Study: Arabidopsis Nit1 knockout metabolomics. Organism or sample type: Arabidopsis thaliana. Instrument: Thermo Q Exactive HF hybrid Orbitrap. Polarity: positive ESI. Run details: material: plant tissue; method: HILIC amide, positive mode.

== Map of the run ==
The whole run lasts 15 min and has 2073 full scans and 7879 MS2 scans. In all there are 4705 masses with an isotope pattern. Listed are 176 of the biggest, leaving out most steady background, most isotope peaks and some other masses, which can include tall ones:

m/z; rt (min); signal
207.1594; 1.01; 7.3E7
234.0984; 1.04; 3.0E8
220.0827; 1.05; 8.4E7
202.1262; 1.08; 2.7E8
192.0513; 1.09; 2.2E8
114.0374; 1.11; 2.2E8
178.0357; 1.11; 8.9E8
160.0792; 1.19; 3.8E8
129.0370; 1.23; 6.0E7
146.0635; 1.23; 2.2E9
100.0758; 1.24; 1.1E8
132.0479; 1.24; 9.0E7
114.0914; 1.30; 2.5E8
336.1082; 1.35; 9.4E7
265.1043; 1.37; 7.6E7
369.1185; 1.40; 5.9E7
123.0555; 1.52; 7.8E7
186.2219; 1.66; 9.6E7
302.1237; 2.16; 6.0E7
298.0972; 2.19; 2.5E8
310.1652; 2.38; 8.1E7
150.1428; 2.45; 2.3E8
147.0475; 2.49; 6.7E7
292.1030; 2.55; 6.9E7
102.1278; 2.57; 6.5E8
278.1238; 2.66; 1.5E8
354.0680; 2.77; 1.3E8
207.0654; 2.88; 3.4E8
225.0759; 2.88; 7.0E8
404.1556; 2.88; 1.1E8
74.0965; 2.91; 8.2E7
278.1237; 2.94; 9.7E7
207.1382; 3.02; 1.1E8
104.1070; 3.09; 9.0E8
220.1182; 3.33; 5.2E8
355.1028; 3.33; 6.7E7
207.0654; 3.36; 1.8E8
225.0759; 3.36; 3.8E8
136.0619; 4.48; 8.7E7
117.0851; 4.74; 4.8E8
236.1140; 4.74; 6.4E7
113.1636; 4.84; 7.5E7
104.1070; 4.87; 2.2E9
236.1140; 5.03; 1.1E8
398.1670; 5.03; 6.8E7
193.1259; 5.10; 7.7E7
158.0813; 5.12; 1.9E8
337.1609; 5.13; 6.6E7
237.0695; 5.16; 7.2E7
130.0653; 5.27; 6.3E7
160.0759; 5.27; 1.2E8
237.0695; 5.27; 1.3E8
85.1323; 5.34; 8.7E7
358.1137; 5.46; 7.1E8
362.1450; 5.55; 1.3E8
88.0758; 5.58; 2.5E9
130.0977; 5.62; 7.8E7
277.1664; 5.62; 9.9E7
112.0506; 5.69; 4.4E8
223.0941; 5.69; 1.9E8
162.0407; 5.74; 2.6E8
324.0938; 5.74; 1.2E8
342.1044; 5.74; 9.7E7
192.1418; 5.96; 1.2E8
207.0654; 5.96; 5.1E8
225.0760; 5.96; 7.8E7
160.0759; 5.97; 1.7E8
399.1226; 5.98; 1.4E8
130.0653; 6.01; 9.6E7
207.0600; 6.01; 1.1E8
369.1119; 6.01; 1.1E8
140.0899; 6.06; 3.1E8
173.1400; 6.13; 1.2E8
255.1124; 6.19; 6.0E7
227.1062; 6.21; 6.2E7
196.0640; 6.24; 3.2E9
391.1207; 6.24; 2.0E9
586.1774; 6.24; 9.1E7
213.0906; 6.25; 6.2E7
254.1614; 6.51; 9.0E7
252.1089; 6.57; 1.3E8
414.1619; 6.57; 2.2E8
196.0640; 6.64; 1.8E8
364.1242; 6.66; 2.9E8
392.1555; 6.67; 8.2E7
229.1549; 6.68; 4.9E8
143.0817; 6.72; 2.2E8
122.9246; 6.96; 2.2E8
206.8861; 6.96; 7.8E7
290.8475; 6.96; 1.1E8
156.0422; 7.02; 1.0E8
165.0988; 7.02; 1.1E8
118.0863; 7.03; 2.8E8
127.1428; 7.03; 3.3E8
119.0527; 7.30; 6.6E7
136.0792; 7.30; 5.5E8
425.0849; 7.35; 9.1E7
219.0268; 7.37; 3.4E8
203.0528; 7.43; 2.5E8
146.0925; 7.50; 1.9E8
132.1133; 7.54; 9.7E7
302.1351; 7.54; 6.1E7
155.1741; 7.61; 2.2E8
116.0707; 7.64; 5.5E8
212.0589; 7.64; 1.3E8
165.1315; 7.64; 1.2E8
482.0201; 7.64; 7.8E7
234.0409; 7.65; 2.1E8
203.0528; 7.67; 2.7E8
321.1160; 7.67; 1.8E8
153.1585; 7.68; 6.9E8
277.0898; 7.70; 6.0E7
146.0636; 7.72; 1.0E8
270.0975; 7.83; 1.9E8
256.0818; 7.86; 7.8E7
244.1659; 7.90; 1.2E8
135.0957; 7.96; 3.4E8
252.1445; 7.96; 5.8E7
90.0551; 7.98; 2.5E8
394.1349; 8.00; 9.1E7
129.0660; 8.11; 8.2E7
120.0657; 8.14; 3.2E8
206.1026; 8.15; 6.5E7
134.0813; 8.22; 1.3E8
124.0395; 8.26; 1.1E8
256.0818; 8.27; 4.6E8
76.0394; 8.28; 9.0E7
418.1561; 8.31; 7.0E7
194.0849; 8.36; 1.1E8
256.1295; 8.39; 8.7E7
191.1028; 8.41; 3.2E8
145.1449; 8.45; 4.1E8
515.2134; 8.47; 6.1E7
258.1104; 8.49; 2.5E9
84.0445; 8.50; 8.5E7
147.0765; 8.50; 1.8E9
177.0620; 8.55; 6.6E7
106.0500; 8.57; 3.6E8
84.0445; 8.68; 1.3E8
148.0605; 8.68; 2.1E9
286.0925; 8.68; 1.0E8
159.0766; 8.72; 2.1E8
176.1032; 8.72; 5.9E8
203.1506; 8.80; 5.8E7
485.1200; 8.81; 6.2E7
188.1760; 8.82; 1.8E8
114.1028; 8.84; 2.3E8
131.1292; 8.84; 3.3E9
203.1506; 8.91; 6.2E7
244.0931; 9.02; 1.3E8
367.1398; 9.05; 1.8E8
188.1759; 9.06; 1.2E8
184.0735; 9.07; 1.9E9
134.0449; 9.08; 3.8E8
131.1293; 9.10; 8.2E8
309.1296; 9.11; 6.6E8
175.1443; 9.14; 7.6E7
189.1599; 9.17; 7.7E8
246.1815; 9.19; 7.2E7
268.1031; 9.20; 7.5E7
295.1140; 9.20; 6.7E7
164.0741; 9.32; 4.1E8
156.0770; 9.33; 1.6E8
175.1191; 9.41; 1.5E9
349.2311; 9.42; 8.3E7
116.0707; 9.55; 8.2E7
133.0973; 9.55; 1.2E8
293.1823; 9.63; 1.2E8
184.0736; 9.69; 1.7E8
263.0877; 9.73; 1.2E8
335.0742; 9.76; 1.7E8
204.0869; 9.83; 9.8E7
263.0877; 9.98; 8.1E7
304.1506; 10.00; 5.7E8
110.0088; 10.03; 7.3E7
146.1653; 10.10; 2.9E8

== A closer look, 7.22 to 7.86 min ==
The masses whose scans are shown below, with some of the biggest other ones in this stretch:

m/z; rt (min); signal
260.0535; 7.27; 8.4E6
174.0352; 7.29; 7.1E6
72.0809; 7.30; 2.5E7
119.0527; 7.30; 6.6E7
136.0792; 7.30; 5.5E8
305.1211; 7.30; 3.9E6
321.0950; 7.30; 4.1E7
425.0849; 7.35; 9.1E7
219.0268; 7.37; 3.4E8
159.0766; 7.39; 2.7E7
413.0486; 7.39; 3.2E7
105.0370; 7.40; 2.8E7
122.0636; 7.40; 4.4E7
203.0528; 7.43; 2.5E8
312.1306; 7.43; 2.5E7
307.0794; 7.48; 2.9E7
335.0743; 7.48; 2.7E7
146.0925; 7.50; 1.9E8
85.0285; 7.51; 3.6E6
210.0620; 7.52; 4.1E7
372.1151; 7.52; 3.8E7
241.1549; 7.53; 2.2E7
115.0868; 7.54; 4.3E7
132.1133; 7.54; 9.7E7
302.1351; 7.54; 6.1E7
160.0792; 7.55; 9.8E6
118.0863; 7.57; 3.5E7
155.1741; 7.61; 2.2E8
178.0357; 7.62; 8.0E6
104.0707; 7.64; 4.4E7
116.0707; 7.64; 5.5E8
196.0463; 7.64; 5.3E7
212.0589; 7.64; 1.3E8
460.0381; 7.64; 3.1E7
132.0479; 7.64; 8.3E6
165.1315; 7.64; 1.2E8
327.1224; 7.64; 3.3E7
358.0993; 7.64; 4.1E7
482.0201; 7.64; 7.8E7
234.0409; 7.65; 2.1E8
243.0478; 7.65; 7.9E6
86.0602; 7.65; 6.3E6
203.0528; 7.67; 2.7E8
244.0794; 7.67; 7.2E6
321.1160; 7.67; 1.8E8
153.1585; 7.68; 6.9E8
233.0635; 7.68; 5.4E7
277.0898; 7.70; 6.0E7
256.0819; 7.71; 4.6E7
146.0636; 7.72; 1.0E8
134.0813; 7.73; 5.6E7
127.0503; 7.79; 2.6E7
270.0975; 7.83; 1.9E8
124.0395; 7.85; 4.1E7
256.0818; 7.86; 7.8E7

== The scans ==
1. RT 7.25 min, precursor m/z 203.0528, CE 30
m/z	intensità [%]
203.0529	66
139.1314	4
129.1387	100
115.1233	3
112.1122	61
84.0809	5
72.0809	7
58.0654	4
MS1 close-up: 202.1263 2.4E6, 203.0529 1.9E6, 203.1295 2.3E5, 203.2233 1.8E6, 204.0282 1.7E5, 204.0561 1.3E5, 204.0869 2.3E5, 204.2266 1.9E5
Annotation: No confident formula. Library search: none. The spectrum may be mixed.

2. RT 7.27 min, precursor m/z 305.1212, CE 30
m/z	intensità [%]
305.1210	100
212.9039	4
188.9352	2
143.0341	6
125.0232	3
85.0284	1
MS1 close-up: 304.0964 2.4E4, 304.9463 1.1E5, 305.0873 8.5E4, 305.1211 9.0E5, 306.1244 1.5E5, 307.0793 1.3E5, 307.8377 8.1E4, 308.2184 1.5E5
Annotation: Likely formula C11H22O8 ([M+Na]+, ion C11H22NaO8+). Another ion of the same compound would help confirm this.

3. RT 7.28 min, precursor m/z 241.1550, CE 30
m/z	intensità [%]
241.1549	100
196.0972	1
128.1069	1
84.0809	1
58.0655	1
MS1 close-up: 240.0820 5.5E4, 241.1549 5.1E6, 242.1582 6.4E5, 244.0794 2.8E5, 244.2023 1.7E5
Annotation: Ion formula C12H21N2O3+; adduct and structure open.

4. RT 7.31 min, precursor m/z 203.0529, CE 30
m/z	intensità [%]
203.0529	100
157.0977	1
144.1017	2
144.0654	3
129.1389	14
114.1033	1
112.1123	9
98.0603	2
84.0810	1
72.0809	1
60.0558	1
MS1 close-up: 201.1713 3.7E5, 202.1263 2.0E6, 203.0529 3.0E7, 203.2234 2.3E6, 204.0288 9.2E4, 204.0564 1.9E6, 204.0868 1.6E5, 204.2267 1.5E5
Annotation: Tentative composition C6H12NaO6+. This scan alone may not settle the call.

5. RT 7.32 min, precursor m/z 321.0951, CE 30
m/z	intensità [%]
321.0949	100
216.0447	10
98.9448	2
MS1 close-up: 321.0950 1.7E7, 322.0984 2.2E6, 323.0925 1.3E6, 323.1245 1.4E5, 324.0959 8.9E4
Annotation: Comes out with scan 2, and together they fit one molecule, C11H22O8, as [M+Na]+ there and [M+K]+ here. That would make the ion C11H22KO8+.

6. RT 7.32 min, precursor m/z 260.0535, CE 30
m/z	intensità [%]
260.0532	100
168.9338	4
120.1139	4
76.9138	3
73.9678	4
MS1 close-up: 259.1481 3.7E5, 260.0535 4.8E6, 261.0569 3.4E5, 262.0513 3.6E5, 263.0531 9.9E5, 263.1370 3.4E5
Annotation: Ion formula C11H11NNaO5+; adduct and structure open. Another ion of the same compound would help confirm this.

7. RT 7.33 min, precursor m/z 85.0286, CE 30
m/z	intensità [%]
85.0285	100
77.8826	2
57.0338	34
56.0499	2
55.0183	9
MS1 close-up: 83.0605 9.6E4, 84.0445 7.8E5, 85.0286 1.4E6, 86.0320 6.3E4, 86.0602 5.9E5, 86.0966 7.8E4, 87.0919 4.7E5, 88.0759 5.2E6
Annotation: Fragments: 57.0338 C3H5O+, 55.0183 C3H3O+. Ion formula C4H5O2+; adduct and structure open. May be an in-source fragment.

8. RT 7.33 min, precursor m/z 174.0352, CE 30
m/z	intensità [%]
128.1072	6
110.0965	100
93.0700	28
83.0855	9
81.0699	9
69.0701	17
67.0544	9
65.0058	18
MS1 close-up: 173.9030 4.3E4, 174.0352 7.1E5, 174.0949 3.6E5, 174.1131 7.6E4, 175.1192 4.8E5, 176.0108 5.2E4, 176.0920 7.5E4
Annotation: Ion formula C5H13KNOS+; adduct and structure open. Another ion of the same compound would help confirm this.

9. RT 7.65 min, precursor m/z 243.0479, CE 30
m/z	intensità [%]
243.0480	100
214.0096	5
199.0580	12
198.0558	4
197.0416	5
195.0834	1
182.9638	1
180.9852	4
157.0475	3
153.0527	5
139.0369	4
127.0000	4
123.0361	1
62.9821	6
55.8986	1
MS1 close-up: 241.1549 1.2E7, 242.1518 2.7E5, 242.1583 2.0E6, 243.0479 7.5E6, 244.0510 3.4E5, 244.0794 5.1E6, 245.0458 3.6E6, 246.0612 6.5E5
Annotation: Fragments: 199.0580 C7H12NaO5+, 197.0416 C7H10NaO5+, 157.0475 C5H10NaO4+, 153.0527 C6H10NaO3+, 139.0369 C5H8NaO3+, 127.0000 C3H4NaO4+. Likely formula C8H12O7 ([M+Na]+, ion C8H12NaO7+).

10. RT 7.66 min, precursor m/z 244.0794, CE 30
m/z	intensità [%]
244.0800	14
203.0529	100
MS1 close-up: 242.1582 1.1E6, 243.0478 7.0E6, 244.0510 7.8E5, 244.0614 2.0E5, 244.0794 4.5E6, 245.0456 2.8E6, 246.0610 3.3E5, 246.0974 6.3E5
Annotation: Tentative composition C8H15NNaO6+.

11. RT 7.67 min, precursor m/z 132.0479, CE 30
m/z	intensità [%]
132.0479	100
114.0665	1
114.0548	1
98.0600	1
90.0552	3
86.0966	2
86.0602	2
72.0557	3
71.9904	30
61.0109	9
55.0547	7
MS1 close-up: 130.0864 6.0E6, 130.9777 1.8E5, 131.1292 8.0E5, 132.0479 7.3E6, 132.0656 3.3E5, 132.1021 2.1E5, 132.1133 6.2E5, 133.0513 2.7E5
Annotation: Fragment formulas: 86.0602 C4H8NO+, 71.9904 C2H2NS+, 61.0109 C2H5S+, 55.0547 C4H7+. Ion formula C5H10NOS+; adduct and structure open. Likely class: Isothiocyanates. May be an in-source fragment.

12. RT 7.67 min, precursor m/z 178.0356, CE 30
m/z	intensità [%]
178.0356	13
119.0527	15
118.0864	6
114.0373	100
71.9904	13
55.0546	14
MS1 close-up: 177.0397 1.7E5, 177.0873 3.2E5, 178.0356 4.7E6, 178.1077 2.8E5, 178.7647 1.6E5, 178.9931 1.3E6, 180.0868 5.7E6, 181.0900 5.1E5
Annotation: C6H11NOS2, seen as [M+H]+. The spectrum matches sulforaphane, CS(=O)CCCCN=C=S (MSI level 2). Belongs to Organosulfur compounds / Sulfoxides.

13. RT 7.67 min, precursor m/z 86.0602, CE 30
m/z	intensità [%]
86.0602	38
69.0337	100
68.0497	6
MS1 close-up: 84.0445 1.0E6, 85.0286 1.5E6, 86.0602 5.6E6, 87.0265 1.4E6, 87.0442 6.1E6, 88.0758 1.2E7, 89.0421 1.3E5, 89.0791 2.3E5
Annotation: Assigned product ions: 69.0337 C4H5O+, 68.0497 C4H6N+. Ion formula C4H8NO+; adduct and structure open.

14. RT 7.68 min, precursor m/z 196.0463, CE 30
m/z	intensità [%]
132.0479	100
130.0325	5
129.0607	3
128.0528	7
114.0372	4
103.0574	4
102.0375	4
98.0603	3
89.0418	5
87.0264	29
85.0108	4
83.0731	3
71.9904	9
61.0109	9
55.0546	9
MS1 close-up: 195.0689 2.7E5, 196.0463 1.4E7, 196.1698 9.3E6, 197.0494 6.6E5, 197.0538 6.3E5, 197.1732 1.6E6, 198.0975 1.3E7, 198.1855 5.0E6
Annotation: Fragments: 132.0479 C5H10NOS+, 87.0264 C4H7S+, 61.0109 C2H5S+, 55.0546 C4H7+. Ion formula C6H14NO2S2+; adduct and structure open.

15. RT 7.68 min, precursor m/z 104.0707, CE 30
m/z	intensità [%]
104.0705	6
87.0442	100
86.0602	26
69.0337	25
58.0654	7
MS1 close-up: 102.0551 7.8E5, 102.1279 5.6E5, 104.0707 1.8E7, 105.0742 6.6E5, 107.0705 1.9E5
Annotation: Assigned ions: 87.0442 C4H7O2+, 86.0602 C4H8NO+, 69.0337 C4H5O+, 58.0654 C3H8N+. Ion formula C4H10NO2+; adduct and structure open. May be an in-source fragment.

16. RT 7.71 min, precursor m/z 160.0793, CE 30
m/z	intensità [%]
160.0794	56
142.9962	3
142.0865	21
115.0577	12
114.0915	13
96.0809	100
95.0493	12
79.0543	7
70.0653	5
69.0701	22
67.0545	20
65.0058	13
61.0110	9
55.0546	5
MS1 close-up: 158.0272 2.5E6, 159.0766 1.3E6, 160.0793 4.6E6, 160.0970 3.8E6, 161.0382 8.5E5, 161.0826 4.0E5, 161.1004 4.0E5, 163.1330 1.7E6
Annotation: Assigned product ions: 96.0809 C6H10N+, 69.0701 C5H9+, 67.0545 C5H7+. Ion formula C7H14NOS+; adduct and structure open.

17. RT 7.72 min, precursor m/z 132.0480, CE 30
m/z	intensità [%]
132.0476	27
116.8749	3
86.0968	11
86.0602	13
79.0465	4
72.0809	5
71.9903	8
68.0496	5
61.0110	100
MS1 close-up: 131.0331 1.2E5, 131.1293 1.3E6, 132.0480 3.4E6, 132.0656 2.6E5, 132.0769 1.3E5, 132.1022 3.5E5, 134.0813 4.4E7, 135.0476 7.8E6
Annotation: Peaks explained: 86.0602 C4H8NO+, 71.9903 C2H2NS+, 61.0110 C2H5S+. Ion formula C5H10NOS+; adduct and structure open. May be an in-source fragment.

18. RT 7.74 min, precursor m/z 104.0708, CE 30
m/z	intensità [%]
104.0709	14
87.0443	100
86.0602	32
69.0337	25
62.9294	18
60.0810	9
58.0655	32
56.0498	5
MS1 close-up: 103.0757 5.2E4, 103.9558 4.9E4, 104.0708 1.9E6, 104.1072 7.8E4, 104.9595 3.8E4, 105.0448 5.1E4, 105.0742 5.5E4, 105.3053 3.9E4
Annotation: Peaks explained: 87.0443 C4H7O2+, 86.0602 C4H8NO+, 69.0337 C4H5O+, 60.0810 C3H10N+, 58.0655 C3H8N+, 56.0498 C3H6N+. Ion formula C4H10NO2+; adduct and structure open. May be an in-source fragment.

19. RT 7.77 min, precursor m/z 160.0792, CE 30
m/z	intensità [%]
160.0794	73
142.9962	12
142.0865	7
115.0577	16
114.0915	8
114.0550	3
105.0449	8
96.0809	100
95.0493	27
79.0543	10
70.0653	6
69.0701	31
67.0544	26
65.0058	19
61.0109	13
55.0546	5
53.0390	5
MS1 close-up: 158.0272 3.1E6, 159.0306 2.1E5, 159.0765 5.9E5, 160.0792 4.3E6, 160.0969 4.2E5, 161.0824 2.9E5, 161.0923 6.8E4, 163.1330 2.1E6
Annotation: Losses from the precursor: CH3NO to 115.0577. Fragment formulas: 96.0809 C6H10N+, 95.0493 C6H7O+, 69.0701 C5H9+. [M+H]+ of C7H13NOS; best candidate, uncertain: 6-methylsulfinylhexanenitrile, C[S+]([O-])CCCCCC#N.
Chance of each structure for C7H13NOS [M+H]+: 6-methylsulfinylhexanenitrile, C[S+]([O-])CCCCCC#N 50% | 6-(methylthio)hexanenitrile oxide, CSCCCCCC#[N+][O-] 7% | none of these 43%

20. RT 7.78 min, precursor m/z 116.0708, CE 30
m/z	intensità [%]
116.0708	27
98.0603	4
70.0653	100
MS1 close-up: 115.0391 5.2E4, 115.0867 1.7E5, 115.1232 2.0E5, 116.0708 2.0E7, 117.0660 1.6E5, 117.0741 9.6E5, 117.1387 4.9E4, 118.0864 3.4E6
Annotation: Assigned product ions: 98.0603 C5H8NO+, 70.0653 C4H8N+. Ion formula C5H10NO2+; adduct and structure open. Likely class: Carboxylic acids and derivatives. May be an in-source fragment.

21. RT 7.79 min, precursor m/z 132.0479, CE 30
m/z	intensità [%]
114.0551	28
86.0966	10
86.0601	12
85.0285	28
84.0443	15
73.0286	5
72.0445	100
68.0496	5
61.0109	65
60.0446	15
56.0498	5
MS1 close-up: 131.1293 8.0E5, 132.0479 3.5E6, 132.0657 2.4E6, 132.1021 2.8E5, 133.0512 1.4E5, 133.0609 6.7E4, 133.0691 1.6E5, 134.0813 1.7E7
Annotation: Losses from the precursor: CH4S to 84.0443. Peaks explained: 84.0443 C4H6NO+, 72.0445 C3H6NO+, 61.0109 C2H5S+, 60.0446 C2H6NO+. Likely formula C5H9NOS ([M+H]+, ion C5H10NOS+).
Chance of each structure for C5H9NOS [M+H]+: N-(2-sulfanylethyl)prop-2-enamide, C=CC(=O)NCCS 13% | N-(methylsulfanylmethyl)prop-2-enamide, C=CC(=O)NCSC 9% | none of these 78%

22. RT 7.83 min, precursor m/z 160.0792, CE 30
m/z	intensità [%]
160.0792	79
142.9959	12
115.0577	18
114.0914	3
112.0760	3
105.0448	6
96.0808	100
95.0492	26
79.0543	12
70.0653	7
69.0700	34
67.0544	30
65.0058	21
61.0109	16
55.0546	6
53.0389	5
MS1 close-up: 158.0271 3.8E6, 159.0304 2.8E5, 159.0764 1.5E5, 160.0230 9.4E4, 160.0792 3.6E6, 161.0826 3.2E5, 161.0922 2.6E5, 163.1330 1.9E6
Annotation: Losses from the precursor: CH3NO to 115.0577. Fragments: 96.0808 C6H10N+, 69.0700 C5H9+. [M+H]+ of C7H13NOS; best candidate, uncertain: 6-methylsulfinylhexanenitrile, C[S+]([O-])CCCCCC#N.
Chance of each structure for C7H13NOS [M+H]+: 6-methylsulfinylhexanenitrile, C[S+]([O-])CCCCCC#N 50% | 6-(methylthio)hexanenitrile oxide, CSCCCCCC#[N+][O-] 7% | none of these 43%

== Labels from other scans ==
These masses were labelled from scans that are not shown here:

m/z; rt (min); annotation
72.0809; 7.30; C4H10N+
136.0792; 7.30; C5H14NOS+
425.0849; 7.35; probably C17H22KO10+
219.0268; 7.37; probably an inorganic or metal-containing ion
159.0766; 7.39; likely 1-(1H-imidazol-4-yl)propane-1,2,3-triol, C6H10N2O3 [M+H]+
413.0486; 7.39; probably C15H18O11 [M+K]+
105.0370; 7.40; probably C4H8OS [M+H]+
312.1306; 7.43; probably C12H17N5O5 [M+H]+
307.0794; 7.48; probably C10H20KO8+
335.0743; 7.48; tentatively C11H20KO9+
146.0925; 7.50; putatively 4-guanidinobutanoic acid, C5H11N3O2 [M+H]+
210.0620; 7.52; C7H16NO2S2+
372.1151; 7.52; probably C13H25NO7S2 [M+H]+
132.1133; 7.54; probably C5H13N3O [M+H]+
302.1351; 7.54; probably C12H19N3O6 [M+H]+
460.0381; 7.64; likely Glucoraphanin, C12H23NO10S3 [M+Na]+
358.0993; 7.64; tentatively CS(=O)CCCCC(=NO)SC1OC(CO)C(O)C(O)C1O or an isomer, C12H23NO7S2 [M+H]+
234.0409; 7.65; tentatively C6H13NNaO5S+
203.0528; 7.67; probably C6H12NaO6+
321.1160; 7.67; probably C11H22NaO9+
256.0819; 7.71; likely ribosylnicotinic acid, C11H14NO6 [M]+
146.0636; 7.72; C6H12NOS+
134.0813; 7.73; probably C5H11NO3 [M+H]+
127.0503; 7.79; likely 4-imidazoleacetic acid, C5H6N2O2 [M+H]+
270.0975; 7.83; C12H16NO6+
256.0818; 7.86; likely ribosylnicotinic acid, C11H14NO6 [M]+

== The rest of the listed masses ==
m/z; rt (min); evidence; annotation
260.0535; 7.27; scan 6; probably C11H11NNaO5+
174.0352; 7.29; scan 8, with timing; probably [M+K]+ of the molecule that gives 136.0792 (C5H13NOS)
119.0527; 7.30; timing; probably [M+H-NH3]+ of the molecule that gives 136.0792 (C5H13NOS)
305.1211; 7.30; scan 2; probably C11H22O8 [M+Na]+
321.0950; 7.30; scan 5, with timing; probably [M+K]+ of the molecule that gives 305.1211 (C11H22O8)
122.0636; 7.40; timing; probably [M+NH4]+ of the molecule that gives 105.0370 (C4H8OS)
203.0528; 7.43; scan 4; tentatively C6H12NaO6+
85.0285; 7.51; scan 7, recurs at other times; C4H5O2+ (perhaps background, or a peak's tail)
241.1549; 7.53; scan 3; C12H21N2O3+
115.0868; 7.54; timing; probably [M+H-NH3]+ of the molecule that gives 132.1133 (C5H13N3O)
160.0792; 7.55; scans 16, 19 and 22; tentatively 6-methylsulfinylhexanenitrile, C7H13NOS [M+H]+
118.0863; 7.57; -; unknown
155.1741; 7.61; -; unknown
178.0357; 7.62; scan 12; putatively sulforaphane, C6H11NOS2 [M+H]+
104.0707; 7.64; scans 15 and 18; C4H10NO2+
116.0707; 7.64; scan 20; C5H10NO2+
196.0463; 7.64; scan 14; C6H14NO2S2+
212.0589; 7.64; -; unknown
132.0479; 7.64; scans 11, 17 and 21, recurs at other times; probably C5H9NOS [M+H]+ (perhaps background, or a peak's tail)
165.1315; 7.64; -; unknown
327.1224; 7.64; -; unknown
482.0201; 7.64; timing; probably [M+2Na-H]+ of the molecule that gives 460.0381 (likely Glucoraphanin)
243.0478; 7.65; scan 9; probably C8H12O7 [M+Na]+
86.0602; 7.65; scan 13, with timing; C4H8NO+, probably an in-source fragment of the molecule that gives 104.0707 (C4H10NO2+)
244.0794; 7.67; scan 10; tentatively C8H15NNaO6+
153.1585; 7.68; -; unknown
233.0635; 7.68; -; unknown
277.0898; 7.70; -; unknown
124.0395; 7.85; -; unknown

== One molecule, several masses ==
- At 7.30 min, 2 masses probably come from one molecule, C11H22O8: 305.1211 [M+Na]+ and 321.0950 [M+K]+.
- At 7.30 min, 3 masses probably come from one molecule, C5H13NOS: 136.0792 [M+H]+, 174.0352 [M+K]+ and 119.0527 [M+H-NH3]+.
- At 7.40 min, 2 masses probably come from one molecule, C4H8OS: 105.0370 [M+H]+ and 122.0636 [M+NH4]+.
- At 7.54 min, 2 masses probably come from one molecule, C5H13N3O: 132.1133 [M+H]+ and 115.0868 [M+H-NH3]+.
- At 7.64 min, 2 masses probably come from one molecule, likely Glucoraphanin (C12H23NO10S3): 460.0381 [M+Na]+ and 482.0201 [M+2Na-H]+.